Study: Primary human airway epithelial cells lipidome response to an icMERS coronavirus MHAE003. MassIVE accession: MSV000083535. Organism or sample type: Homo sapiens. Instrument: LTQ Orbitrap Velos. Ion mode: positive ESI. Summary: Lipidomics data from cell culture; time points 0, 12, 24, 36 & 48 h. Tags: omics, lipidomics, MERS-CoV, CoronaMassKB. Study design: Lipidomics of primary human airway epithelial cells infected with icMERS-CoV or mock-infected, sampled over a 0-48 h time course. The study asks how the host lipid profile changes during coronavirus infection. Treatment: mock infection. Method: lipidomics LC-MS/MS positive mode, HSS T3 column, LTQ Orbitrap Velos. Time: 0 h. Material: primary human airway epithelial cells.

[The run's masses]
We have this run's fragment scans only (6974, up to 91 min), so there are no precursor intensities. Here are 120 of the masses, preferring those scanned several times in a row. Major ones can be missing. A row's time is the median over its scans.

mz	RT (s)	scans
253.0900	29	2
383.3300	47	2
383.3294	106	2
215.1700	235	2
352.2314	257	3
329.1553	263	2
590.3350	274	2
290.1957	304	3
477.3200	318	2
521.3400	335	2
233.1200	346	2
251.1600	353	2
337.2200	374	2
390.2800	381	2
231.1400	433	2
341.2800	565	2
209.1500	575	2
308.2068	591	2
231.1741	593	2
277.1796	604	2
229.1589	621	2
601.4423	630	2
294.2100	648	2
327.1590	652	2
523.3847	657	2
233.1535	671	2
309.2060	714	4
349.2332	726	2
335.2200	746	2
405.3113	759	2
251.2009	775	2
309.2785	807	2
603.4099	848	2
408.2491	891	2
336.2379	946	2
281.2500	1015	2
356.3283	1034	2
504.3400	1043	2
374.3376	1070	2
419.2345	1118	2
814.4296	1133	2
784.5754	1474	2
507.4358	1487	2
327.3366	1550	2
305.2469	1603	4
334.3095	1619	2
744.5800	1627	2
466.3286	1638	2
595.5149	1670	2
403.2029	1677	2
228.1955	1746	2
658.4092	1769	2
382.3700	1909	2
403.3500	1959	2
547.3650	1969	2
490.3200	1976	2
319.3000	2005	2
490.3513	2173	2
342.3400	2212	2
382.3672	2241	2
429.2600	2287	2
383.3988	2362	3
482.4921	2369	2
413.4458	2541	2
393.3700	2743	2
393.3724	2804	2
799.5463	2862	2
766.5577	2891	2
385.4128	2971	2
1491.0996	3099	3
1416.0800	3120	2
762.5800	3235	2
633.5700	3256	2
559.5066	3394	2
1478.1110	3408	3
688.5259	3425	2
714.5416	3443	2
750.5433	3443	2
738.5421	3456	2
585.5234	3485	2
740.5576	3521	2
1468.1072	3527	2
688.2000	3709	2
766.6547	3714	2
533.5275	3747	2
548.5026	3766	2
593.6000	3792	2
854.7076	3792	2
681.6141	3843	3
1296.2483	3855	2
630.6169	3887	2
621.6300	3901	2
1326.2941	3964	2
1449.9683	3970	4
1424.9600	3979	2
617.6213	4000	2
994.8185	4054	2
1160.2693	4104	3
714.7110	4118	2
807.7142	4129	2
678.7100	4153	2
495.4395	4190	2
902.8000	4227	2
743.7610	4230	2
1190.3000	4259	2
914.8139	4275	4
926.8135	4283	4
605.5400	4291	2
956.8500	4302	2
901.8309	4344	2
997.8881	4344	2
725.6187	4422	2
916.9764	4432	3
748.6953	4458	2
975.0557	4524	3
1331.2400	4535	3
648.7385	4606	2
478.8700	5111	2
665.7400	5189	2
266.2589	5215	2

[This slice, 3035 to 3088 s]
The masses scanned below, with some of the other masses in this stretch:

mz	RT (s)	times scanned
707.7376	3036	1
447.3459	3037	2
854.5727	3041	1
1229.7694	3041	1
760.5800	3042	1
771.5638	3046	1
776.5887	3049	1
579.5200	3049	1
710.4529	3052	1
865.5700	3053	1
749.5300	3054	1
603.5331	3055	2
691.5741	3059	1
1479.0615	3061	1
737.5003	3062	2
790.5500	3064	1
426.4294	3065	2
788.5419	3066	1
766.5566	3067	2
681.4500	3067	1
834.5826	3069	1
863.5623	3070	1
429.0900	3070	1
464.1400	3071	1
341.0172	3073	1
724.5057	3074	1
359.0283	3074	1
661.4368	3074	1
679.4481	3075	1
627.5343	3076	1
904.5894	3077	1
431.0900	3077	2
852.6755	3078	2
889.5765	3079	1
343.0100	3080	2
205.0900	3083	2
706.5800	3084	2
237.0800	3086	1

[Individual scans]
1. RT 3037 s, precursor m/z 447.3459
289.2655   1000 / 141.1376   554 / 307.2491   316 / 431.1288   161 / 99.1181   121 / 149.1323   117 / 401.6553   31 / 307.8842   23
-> Tentative composition C28H47O4+. A better scan would help confirm this. Some main peaks are unassigned, so the spectrum may be mixed.

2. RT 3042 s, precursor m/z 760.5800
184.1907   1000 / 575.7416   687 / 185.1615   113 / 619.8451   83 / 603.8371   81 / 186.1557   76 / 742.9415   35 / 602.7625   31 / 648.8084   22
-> Tentative composition C42H83NO8P+. A better scan would help confirm this. Some main peaks are unassigned, so the spectrum may be mixed.

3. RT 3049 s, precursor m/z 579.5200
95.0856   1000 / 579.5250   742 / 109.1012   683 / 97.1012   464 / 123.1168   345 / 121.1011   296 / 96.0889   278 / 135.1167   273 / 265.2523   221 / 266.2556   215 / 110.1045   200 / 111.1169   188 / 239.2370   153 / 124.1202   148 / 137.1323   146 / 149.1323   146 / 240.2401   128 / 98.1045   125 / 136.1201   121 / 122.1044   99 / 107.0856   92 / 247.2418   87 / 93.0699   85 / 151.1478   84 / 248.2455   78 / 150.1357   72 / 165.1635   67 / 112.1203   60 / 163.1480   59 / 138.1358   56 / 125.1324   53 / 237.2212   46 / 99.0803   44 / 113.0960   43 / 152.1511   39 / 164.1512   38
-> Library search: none. No formula scored well. By mass alone: 165.1635 C12H21+, 163.1480 C12H19+, 151.1478 C11H19+, 149.1323 C11H17+, 137.1323 C10H17+, 135.1167 C10H15+, 125.1324 C9H17+, 123.1168 C9H15+, 121.1011 C9H13+, 111.1169 C8H15+, 109.1012 C8H13+, 107.0856 C8H11+, 97.1012 C7H13+, 95.0856 C7H11+, 93.0699 C7H9+.

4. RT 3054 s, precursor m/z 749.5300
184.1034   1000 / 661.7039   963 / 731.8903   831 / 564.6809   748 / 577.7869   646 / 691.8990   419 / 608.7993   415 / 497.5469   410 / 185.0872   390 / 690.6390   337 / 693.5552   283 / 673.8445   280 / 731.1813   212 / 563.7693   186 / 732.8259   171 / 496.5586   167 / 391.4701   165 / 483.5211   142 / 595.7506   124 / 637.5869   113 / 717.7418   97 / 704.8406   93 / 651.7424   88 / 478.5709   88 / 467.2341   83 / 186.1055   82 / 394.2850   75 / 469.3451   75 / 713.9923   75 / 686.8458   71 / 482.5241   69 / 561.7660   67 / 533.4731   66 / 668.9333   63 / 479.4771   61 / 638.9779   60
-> Tentative composition C40H78O10P+. Another ion of the same compound would help confirm this. Some main peaks are unassigned, so the spectrum may be mixed.

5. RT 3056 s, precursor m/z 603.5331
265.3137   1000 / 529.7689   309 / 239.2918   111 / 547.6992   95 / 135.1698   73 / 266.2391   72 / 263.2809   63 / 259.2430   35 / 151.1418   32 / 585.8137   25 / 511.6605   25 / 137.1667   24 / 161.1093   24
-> Tentative composition C39H71O4+.

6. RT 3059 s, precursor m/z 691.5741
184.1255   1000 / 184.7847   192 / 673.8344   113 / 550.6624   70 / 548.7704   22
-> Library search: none. Candidate ion formulas, none certain: C38H80N2O6P+ 0.10.

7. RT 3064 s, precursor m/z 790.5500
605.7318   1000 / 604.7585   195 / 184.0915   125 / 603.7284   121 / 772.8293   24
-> Tentative composition C42H79NO10P+. What was isolated is the M+2 isotope of that ion.

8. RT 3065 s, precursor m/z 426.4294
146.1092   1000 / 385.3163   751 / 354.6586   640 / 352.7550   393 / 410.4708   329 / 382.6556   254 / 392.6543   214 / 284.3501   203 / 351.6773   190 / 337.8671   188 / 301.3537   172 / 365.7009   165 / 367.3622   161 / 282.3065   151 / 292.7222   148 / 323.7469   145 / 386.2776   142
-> Ion formula C27H56NO2+; adduct and structure open. A better scan would help confirm this. Some main peaks are unassigned, so the spectrum may be mixed.

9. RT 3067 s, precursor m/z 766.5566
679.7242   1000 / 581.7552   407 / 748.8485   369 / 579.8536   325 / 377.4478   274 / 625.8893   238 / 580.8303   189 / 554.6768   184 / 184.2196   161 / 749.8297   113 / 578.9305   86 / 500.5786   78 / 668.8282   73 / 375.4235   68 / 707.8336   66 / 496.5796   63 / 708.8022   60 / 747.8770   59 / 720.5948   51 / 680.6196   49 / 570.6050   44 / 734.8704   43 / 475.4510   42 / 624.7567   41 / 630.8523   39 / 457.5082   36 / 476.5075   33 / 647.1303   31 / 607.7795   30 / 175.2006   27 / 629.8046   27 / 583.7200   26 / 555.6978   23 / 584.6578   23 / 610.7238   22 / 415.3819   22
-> Tentative composition C40H81NO10P+. Some main peaks are unassigned, so the spectrum may be mixed.

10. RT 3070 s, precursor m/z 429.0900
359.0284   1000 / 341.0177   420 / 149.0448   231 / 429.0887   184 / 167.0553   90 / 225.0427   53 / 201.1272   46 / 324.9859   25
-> Likely siloxane background ion.

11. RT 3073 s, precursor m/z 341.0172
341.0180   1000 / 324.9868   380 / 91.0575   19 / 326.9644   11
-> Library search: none. Candidate ion formulas, none certain: C14H14ClN2O2S2+ 0.27.

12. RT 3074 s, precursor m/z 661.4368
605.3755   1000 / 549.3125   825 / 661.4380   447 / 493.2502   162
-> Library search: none. Candidate ion formulas, none certain: C42H62O4P+ 0.37. Losses from the precursor: C4H8 to 605.3755.

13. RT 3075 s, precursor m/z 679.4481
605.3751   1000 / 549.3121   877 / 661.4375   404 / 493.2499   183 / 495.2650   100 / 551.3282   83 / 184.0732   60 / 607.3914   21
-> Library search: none. Candidate ion formulas, none certain: C42H64O5P+ 0.17. Losses from the precursor: H2O to 661.4375.

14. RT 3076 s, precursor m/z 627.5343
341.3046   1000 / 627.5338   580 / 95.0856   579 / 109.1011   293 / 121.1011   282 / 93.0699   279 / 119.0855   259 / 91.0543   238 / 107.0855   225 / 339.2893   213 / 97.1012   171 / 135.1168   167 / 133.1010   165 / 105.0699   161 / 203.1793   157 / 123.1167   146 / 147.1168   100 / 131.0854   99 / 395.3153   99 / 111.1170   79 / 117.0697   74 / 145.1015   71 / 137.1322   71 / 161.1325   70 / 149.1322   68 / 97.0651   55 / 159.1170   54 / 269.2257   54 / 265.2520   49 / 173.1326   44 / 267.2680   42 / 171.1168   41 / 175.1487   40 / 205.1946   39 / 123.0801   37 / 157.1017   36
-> Tentative composition C41H71O4+.
Fragment ions: m/z 91.0543 C7H7+; m/z 93.0699 C7H9+; m/z 95.0856 C7H11+; m/z 97.0651 C6H9O+; m/z 97.1012 C7H13+; m/z 105.0699 C8H9+; m/z 107.0855 C8H11+; m/z 109.1011 C8H13+; m/z 111.1170 C8H15+; m/z 117.0697 C9H9+; m/z 119.0855 C9H11+; m/z 121.1011 C9H13+; m/z 123.1167 C9H15+; m/z 131.0854 C10H11+; m/z 133.1010 C10H13+; m/z 135.1168 C10H15+; m/z 137.1322 C10H17+; m/z 145.1015 C11H13+; m/z 147.1168 C11H15+; m/z 149.1322 C11H17+; m/z 159.1170 C12H15+; m/z 161.1325 C12H17+; m/z 171.1168 C13H15+; m/z 173.1326 C13H17+; m/z 175.1487 C13H19+; m/z 203.1793 C15H23+; m/z 265.2520 C18H33O+; m/z 267.2680 C18H35O+; m/z 269.2257 C20H29+; m/z 339.2893 C21H39O3+; m/z 341.3046 C21H41O3+; m/z 395.3153 C24H43O4+; m/z 627.5338 C41H71O4+ precursor

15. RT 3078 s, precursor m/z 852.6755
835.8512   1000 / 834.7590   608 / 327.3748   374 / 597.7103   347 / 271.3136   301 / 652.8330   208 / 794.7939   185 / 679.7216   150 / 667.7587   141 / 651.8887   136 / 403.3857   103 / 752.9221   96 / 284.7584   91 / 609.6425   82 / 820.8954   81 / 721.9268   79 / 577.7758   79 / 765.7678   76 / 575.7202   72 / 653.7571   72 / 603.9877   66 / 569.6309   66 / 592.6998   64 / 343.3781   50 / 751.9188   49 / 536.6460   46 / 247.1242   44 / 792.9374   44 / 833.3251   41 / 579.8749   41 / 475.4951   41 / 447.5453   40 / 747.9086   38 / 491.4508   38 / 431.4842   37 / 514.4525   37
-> Ion formula C46H94NO12+; adduct and structure open. A better scan would help confirm this. Some main peaks are unassigned, so the spectrum may be mixed.

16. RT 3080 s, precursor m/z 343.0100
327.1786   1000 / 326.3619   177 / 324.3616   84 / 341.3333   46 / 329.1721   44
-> Likely inorganic or metal-containing ion. A better scan would help confirm this.

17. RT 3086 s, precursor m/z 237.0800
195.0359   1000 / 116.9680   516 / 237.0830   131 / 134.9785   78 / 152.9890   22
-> Likely inorganic or metal-containing ion.

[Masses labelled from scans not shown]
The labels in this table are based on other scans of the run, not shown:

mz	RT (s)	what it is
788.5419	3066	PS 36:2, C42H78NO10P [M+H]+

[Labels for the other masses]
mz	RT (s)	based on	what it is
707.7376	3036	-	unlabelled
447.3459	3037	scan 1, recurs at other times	tentatively C28H47O4+ (the spectrum may be mixed) (perhaps background, or a peak's tail)
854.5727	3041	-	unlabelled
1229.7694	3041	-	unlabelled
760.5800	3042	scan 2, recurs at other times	tentatively C42H83NO8P+ (the spectrum may be mixed) (perhaps background, or a peak's tail)
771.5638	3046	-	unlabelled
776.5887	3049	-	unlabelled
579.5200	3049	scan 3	unlabelled
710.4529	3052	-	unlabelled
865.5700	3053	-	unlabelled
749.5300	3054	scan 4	tentatively C40H78O10P+ (the spectrum may be mixed)
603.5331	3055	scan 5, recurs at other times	tentatively C39H71O4+ (perhaps background, or a peak's tail)
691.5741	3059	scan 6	unlabelled
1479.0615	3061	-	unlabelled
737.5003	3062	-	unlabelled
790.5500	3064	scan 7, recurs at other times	perhaps an isotope peak of C42H79NO10P+ (perhaps background, or a peak's tail)
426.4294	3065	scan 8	probably C27H56NO2+ (the spectrum may be mixed)
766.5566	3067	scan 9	tentatively C40H81NO10P+ (the spectrum may be mixed)
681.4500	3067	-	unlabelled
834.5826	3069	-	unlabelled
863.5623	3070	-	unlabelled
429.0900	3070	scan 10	probably a siloxane background ion
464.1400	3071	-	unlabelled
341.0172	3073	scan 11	unlabelled
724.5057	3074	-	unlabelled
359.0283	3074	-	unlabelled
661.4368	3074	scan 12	unlabelled
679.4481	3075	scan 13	unlabelled
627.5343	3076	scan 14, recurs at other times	tentatively C41H71O4+ (perhaps background, or a peak's tail)
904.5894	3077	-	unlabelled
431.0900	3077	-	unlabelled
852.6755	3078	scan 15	probably C46H94NO12+ (the spectrum may be mixed)
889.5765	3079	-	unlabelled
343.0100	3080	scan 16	probably an inorganic or metal-containing ion
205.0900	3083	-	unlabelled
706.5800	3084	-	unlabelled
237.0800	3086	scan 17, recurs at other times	probably an inorganic or metal-containing ion (perhaps background, or a peak's tail)